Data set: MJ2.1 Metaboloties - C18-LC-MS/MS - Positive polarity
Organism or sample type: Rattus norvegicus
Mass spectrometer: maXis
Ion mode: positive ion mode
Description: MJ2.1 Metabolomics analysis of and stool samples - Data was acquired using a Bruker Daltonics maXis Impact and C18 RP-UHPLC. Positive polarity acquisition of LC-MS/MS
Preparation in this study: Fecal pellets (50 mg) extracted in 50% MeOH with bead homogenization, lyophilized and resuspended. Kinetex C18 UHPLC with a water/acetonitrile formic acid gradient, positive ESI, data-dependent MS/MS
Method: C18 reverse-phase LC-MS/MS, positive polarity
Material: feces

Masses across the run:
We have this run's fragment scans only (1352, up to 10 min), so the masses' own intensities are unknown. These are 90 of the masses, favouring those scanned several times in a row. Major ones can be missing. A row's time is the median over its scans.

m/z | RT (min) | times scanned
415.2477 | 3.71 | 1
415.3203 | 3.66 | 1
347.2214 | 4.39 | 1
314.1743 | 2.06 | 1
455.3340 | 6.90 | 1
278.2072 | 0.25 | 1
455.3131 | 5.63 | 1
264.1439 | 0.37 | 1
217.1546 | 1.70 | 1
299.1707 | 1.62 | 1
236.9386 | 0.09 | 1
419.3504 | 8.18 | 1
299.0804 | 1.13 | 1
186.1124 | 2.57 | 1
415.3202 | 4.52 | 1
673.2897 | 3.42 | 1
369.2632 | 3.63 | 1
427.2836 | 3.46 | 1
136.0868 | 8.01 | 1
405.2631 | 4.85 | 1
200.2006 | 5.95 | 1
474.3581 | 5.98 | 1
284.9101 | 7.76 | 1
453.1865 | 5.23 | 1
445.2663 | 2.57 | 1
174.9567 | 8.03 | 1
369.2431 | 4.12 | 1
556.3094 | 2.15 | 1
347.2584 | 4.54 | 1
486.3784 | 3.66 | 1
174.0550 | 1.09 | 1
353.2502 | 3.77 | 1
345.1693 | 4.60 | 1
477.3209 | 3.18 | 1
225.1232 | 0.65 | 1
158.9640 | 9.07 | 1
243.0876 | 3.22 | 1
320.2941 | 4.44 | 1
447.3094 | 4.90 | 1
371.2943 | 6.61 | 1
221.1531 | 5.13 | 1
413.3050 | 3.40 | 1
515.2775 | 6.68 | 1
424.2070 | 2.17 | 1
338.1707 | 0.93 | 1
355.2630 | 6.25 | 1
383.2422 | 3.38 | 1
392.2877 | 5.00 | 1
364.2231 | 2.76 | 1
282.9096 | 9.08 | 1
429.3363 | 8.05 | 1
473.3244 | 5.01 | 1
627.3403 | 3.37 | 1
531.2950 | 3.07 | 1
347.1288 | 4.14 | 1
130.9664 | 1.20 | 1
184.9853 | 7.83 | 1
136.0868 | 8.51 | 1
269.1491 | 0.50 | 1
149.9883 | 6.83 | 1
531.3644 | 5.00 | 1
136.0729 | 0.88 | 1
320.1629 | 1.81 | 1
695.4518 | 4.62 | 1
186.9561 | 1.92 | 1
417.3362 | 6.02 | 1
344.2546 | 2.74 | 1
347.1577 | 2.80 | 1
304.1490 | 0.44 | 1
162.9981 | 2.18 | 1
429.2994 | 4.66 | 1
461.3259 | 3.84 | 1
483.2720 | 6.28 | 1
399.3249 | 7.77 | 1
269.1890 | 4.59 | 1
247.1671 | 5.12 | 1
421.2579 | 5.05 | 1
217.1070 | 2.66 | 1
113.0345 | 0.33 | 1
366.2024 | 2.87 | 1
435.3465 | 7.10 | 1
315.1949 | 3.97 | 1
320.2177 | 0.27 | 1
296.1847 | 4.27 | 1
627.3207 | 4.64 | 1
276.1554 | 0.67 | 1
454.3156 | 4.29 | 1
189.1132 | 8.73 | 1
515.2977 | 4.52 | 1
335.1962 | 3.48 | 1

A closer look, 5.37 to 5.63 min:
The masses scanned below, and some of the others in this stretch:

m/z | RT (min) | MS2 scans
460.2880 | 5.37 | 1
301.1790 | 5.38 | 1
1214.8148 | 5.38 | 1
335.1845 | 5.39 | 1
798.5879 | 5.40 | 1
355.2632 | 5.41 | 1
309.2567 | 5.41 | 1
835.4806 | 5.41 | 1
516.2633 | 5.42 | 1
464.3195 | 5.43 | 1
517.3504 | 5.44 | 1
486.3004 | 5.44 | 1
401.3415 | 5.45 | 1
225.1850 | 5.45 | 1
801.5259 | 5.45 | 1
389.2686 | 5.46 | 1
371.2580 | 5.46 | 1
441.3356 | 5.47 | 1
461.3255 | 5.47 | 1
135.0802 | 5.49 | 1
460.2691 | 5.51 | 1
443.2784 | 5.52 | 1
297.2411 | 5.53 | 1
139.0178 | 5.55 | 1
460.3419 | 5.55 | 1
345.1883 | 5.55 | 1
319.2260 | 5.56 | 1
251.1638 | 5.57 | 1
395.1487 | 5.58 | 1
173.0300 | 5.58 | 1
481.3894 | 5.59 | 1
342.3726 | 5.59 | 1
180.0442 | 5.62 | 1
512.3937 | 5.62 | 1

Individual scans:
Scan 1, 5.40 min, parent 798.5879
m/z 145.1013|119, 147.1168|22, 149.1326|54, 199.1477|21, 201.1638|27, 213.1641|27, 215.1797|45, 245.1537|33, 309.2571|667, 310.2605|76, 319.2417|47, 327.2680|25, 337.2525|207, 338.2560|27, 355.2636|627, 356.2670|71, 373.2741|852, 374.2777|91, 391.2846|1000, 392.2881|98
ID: Tentatively 12-Ketolithocholic acid, CC(CCC(=O)O)C1CCC2C3CCC4CC(O)CCC4(C)C3CC(=O)C12C (C24H38O4, [2M+NH4]+). Estimated probability 0.51. Likely class: Steroids and steroid derivatives. This ion alone may not settle the call.
Assigned peaks:
  145.1013 C11H13+
  149.1326 C11H17+
  215.1797 C16H23+
  309.2571 C23H33+
  319.2417 C24H31+
  337.2525 C24H33O+
  355.2636 C24H35O2+
  373.2741 C24H37O3+
  391.2846 C24H39O4+

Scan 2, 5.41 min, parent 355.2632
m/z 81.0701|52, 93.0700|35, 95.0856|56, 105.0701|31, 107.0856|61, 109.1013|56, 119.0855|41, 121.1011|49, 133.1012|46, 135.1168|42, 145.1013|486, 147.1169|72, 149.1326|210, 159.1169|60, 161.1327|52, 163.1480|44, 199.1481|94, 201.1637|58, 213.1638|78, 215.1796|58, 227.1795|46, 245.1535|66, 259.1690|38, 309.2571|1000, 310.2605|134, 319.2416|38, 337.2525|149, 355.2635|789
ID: Elutes with scan 1, and together they fit one molecule, C24H38O4, as [2M+NH4]+ there and [M+H-2H2O]+ here. The ion is then C24H35O2+.
Assigned peaks:
  81.0701 C6H9+
  95.0856 C7H11+
  107.0856 C8H11+
  109.1013 C8H13+
  119.0855 C9H11+
  121.1011 C9H13+
  133.1012 C10H13+
  135.1168 C10H15+
  145.1013 C11H13+
  147.1169 C11H15+
  149.1326 C11H17+
  159.1169 C12H15+ (loss of C12H20O2)
  161.1327 C12H17+ (loss of C12H18O2)
  163.1480 C12H19+ (loss of C12H16O2)
  199.1481 C15H19+ (loss of C9H16O2)
  201.1637 C15H21+ (loss of C9H14O2)
  213.1638 C16H21+ (loss of C8H14O2)
  215.1796 C16H23+ (loss of C8H12O2)
  227.1795 C17H23+ (loss of C7H12O2)
  245.1535 C16H21O2+ (loss of C8H14)
  309.2571 C23H33+ (loss of CH2O2)
  337.2525 C24H33O+ (loss of H2O)
  355.2635 C24H35O2+ (precursor)

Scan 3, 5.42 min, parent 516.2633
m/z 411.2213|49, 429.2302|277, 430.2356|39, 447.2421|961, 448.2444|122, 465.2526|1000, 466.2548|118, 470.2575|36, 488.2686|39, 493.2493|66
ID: Candidate ion formulas, none certain: C25H42NO8S+, score 0.50.

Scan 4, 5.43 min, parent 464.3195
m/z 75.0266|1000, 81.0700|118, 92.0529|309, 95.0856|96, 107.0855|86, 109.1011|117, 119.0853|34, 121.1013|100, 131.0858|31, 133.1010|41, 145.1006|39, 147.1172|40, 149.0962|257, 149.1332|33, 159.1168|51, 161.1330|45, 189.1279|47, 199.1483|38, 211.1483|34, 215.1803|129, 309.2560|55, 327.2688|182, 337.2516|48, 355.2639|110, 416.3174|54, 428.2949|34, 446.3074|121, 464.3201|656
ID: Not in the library, but it fragments like a known compound (CSCCNC1CCC2(C)C(C1)CC(O)C1C2CC(O)C2(C)C(C(C)CCC(=O)O)CCC12) offset by -18.0106 = -H2O. Ion formula C27H46NO3S+. The scaffold is a hypothesis.
Assigned peaks:
  75.0266 C3H7S+
  81.0700 C6H9+
  92.0529 C3H10NS+
  95.0856 C7H11+
  107.0855 C8H11+
  109.1011 C8H13+
  119.0853 C9H11+
  121.1013 C9H13+
  131.0858 C10H11+
  133.1010 C10H13+
  145.1006 C11H13+
  147.1172 C11H15+
  149.1332 C11H17+
  159.1168 C12H15+
  161.1330 C12H17+
  199.1483 C15H19+
  211.1483 C16H19+
  337.2516 C24H33O+
  355.2639 C24H35O2+
  446.3074 C27H44NO2S+ (loss of H2O)
  464.3201 C27H46NO3S+ (precursor)

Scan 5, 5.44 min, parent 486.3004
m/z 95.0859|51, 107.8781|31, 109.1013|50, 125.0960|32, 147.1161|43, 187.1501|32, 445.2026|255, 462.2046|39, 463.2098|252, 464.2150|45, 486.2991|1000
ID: Ion formula probably C27H45NNaO3S+. This ion alone may not settle the call.

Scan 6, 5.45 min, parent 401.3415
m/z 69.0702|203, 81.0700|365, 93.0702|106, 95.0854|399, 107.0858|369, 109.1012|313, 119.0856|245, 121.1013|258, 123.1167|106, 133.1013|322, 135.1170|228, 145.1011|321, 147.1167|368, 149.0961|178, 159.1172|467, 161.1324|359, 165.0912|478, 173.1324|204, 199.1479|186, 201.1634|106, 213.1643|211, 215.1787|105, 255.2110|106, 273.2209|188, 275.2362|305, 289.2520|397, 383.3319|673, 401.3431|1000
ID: The ion is C27H45O2+. Estimated probability 1.00. Likely class: Steroids and steroid derivatives.
Assigned peaks:
  69.0702 C5H9+
  81.0700 C6H9+
  93.0702 C7H9+
  95.0854 C7H11+
  107.0858 C8H11+
  109.1012 C8H13+
  119.0856 C9H11+
  121.1013 C9H13+
  123.1167 C9H15+
  133.1013 C10H13+
  135.1170 C10H15+
  145.1011 C11H13+
  147.1167 C11H15+
  149.0961 C10H13O+
  159.1172 C12H15+
  161.1324 C12H17+
  165.0912 C10H13O2+
  173.1324 C13H17+
  199.1479 C15H19+
  201.1634 C15H21+
  213.1643 C16H21+ (loss of C11H24O2)
  215.1787 C16H23+ (loss of C11H22O2)
  255.2110 C19H27+ (loss of C8H18O2)
  273.2209 C19H29O+ (loss of C8H16O)
  275.2362 C19H31O+ (loss of C8H14O)
  289.2520 C20H33O+ (loss of C7H12O)
  383.3319 C27H43O+ (loss of H2O)
  401.3431 C27H45O2+ (precursor)

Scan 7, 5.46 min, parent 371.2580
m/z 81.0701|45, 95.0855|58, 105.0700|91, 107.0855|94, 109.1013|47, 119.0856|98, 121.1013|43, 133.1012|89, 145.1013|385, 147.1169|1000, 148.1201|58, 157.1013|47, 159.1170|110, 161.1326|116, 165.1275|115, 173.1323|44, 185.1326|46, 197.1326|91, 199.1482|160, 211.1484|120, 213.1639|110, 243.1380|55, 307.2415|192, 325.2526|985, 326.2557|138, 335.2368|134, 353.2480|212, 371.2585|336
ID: The ion is C24H35O3+. Estimated probability 1.00. Likely class: Steroids and steroid derivatives.
Assigned peaks:
  81.0701 C6H9+
  95.0855 C7H11+
  105.0700 C8H9+
  107.0855 C8H11+
  109.1013 C8H13+
  119.0856 C9H11+
  121.1013 C9H13+
  133.1012 C10H13+
  145.1013 C11H13+
  147.1169 C11H15+
  157.1013 C12H13+
  159.1170 C12H15+
  161.1326 C12H17+
  165.1275 C11H17O+
  173.1323 C13H17+ (loss of C11H18O3)
  185.1326 C14H17+ (loss of C10H18O3)
  197.1326 C15H17+ (loss of C9H18O3)
  199.1482 C15H19+ (loss of C9H16O3)
  211.1484 C16H19+ (loss of C8H16O3)
  213.1639 C16H21+ (loss of C8H14O3)
  243.1380 C16H19O2+ (loss of C8H16O)
  307.2415 C23H31+ (loss of CH2O2 + H2O)
  325.2526 C23H33O+ (loss of CH2O2)
  335.2368 C24H31O+ (loss of 2 H2O)
  353.2480 C24H33O2+ (loss of H2O)
  371.2585 C24H35O3+ (precursor)

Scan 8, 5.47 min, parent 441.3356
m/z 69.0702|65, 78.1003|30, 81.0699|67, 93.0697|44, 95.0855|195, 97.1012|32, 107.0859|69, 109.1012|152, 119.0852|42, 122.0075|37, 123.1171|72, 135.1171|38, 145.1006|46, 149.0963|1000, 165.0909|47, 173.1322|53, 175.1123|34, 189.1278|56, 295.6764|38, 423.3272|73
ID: The ion is C29H45O3+. Estimated probability 1.00.
Assigned peaks:
  69.0702 C5H9+
  81.0699 C6H9+
  93.0697 C7H9+
  95.0855 C7H11+
  107.0859 C8H11+
  109.1012 C8H13+
  119.0852 C9H11+
  123.1171 C9H15+
  145.1006 C11H13+
  149.0963 C10H13O+
  165.0909 C10H13O2+
  173.1322 C13H17+
  189.1278 C13H17O+
  423.3272 C29H43O2+ (loss of H2O)

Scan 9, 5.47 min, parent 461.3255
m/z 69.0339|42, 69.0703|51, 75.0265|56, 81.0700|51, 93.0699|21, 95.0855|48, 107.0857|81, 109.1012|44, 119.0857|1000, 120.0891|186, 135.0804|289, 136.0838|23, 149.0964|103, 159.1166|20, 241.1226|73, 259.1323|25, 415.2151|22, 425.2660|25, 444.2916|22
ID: Ion formula probably C28H45O5+. Estimated probability 0.59.
Assigned peaks:
  69.0339 C4H5O+
  69.0703 C5H9+
  81.0700 C6H9+
  95.0855 C7H11+
  107.0857 C8H11+
  109.1012 C8H13+
  119.0857 C9H11+
  135.0804 C9H11O+
  149.0964 C10H13O+
  241.1226 C16H17O2+

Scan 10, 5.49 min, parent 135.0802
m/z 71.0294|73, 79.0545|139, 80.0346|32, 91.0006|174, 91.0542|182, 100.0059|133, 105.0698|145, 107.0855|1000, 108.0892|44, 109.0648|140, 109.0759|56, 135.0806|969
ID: Likely formula C9H10O ([M+H]+, ion C9H11O+). Estimated probability 0.96. Likely class: Benzene and substituted derivatives.
Possible structures for C9H10O [M+H]+ (probability):
  2,4-Dimethylbenzaldehyde, Cc1ccc(C=O)c(C)c1 0.22
  3,4-Dimethylbenzaldehyde, Cc1ccc(C=O)cc1C 0.09
  3,5-Dimethylbenzaldehyde, Cc1cc(C)cc(C=O)c1 0.05
  2,3-Dimethylbenzaldehyde, Cc1cccc(C=O)c1C 0.04
  none of these 0.60
Assigned peaks:
  79.0545 C6H7+ (loss of C3H4O)
  91.0542 C7H7+ (loss of C2H4O)
  105.0698 C8H9+ (loss of CH2O)
  107.0855 C8H11+ (loss of CO)
  109.0648 C7H9O+ (loss of C2H2)
  135.0806 C9H11O+ (precursor)

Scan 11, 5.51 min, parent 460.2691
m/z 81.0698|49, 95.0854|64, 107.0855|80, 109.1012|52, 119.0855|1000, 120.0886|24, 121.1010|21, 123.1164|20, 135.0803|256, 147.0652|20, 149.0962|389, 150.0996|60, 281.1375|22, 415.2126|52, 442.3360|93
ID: Likely formula C26H34O6 ([M+NH4]+, ion C26H38NO6+). Estimated probability 0.72.
Assigned peaks:
  81.0698 C6H9+
  95.0854 C7H11+
  107.0855 C8H11+
  109.1012 C8H13+
  119.0855 C9H11+
  135.0803 C9H11O+
  149.0962 C10H13O+
  415.2126 C24H31O6+ (loss of C2H7N)

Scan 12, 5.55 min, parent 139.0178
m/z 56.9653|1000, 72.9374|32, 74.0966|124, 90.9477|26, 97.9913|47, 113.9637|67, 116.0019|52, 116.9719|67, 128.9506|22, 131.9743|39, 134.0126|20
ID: Likely inorganic or metal-containing ion. Estimated probability 0.80.

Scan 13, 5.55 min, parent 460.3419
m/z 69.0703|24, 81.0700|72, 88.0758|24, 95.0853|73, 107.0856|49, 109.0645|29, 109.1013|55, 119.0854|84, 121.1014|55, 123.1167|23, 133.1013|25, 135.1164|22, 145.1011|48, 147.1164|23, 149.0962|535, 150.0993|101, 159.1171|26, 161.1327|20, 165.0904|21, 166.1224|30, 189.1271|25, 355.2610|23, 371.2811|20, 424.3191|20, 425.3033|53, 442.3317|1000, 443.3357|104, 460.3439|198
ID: The ion is C28H46NO4+. Estimated probability 0.99.
Assigned peaks:
  81.0700 C6H9+
  95.0853 C7H11+
  107.0856 C8H11+
  109.1013 C8H13+
  119.0854 C9H11+
  121.1014 C9H13+
  145.1011 C11H13+
  149.0962 C10H13O+
  425.3033 C28H41O3+ (loss of H2O + NH3)
  442.3317 C28H44NO3+ (loss of H2O)
  460.3439 C28H46NO4+ (precursor)

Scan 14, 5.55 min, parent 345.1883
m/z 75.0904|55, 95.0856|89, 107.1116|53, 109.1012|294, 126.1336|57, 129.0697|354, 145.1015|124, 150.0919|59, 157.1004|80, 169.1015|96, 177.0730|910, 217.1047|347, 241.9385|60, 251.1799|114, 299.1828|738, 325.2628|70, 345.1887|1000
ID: Likely formula C21H28O2S ([M+H]+, ion C21H29O2S+). Estimated probability 0.85. Likely class: Prenol lipids.
Assigned peaks:
  95.0856 C7H11+
  109.1012 C8H13+
  129.0697 C10H9+
  145.1015 C11H13+
  157.1004 C12H13+ (loss of C9H16O2S)
  169.1015 C13H13+ (loss of C8H16O2S)
  177.0730 C11H13S+ (loss of C10H16O2)
  217.1047 C14H17S+ (loss of C7H12O2)
  251.1799 C19H23+ (loss of C2H6O2S)
  299.1828 C20H27S+ (loss of CH2O2)
  345.1887 C21H29O2S+ (precursor)

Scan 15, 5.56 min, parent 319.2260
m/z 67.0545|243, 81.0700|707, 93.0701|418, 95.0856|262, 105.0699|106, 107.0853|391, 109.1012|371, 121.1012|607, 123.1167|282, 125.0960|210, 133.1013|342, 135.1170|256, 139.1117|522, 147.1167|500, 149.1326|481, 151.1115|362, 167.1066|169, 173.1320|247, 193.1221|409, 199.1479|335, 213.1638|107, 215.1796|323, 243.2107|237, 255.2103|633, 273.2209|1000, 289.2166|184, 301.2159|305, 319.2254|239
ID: The ion is C20H31O3+. Estimated probability 1.00. Likely class: Prenol lipids.
Assigned peaks:
  67.0545 C5H7+
  81.0700 C6H9+
  93.0701 C7H9+
  95.0856 C7H11+
  105.0699 C8H9+
  107.0853 C8H11+
  109.1012 C8H13+
  121.1012 C9H13+ (loss of C11H18O3)
  123.1167 C9H15+ (loss of C11H16O3)
  125.0960 C8H13O+ (loss of C12H18O2)
  133.1013 C10H13+ (loss of C10H18O3)
  135.1170 C10H15+ (loss of C10H16O3)
  139.1117 C9H15O+ (loss of C11H16O2)
  147.1167 C11H15+ (loss of C9H16O3)
  149.1326 C11H17+ (loss of C9H14O3)
  151.1115 C10H15O+ (loss of C10H16O2)
  167.1066 C10H15O2+ (loss of C10H16O)
  173.1320 C13H17+ (loss of C7H14O3)
  193.1221 C12H17O2+ (loss of C8H14O)
  199.1479 C15H19+ (loss of C5H12O3)
  213.1638 C16H21+ (loss of C4H10O3)
  215.1796 C16H23+ (loss of C4H8O3)
  243.2107 C18H27+ (loss of C2H4O3)
  255.2103 C19H27+ (loss of CH2O2 + H2O)
  273.2209 C19H29O+ (loss of CH2O2)
  289.2166 C19H29O2+ (loss of CH2O)
  301.2159 C20H29O2+ (loss of H2O)
  319.2254 C20H31O3+ (precursor)

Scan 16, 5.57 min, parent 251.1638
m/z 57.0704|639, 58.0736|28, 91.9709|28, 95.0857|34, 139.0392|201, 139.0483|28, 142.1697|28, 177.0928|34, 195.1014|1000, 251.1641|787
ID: Likely 3,5-Di-Tert-Butyl-4-Hydroxybenzoic Acid, CC(C)(C)c1cc(C(=O)O)cc(C(C)(C)C)c1O (C15H22O3, [M+H]+). Estimated probability 0.70. Likely class: Benzene and substituted derivatives.
Possible structures for C15H22O3 [M+H]+ (probability):
  3,5-Di-Tert-Butyl-4-Hydroxybenzoic Acid, CC(C)(C)c1cc(C(=O)O)cc(C(C)(C)C)c1O 0.70
  none of these 0.30
Assigned peaks:
  57.0704 C4H9+ from *C(C)(C)C
  139.0392 C7H7O3+ (loss of C8H16)
  195.1014 C11H15O3+ from *c1cc(C(=O)O)cc(C(C)(C)C)c1O
  251.1641 C15H23O3+ (precursor)

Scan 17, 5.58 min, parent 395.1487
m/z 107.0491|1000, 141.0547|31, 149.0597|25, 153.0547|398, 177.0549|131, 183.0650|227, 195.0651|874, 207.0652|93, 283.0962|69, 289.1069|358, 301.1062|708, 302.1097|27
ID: The ion is C23H23O6+. Estimated probability 1.00. Likely class: Diarylheptanoids.
Assigned peaks:
  107.0491 C7H7O+
  153.0547 C8H9O3+
  177.0549 C10H9O3+
  183.0650 C9H11O4+
  195.0651 C10H11O4+
  207.0652 C11H11O4+ (loss of C12H12O2)
  283.0962 C17H15O4+ (loss of C6H8O2)
  289.1069 C16H17O5+ (loss of C7H6O)
  301.1062 C17H17O5+ (loss of C6H6O)

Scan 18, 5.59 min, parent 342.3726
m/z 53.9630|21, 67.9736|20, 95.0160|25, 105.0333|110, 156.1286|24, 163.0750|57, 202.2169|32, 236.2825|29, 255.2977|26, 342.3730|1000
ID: Ion formula probably C22H48NO+.

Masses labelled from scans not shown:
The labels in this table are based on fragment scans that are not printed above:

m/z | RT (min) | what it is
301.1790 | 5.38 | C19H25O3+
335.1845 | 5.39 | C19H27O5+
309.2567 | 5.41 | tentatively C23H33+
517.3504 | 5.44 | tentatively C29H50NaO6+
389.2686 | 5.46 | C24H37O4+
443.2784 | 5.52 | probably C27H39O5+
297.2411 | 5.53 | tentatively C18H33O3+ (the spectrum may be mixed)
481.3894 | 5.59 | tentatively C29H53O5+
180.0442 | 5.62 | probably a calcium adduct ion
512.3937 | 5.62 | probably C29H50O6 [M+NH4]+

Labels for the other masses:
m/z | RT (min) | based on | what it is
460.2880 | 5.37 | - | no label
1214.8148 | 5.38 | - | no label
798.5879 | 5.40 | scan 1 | tentatively 12-Ketolithocholic acid, C24H38O4 [2M+NH4]+
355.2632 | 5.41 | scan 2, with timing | probably [M+H-2H2O]+ of the molecule that gives 798.5879 (tentatively 12-Ketolithocholic acid)
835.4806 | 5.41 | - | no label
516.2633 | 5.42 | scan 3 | no label
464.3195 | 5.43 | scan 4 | C27H46NO3S+
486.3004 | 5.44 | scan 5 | tentatively C27H45NNaO3S+
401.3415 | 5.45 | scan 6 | C27H45O2+
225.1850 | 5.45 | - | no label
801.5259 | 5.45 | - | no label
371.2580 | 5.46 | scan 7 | C24H35O3+
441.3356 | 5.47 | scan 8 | C29H45O3+
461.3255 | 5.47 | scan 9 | tentatively C28H45O5+
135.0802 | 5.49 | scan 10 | probably C9H10O [M+H]+
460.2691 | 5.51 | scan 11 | probably C26H34O6 [M+NH4]+
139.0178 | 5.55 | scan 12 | probably an inorganic or metal-containing ion
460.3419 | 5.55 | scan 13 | C28H46NO4+
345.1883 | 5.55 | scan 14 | probably C21H28O2S [M+H]+
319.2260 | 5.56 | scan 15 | C20H31O3+
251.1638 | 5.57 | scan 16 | likely 3,5-Di-Tert-Butyl-4-Hydroxybenzoic Acid, C15H22O3 [M+H]+, usually a lab contaminant
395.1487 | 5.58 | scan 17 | C23H23O6+
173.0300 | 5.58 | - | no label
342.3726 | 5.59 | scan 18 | tentatively C22H48NO+

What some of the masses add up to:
- At 5.40 min, 2 masses probably come from one molecule, tentatively 12-Ketolithocholic acid (C24H38O4): 798.5879 [2M+NH4]+ and 355.2632 [M+H-2H2O]+.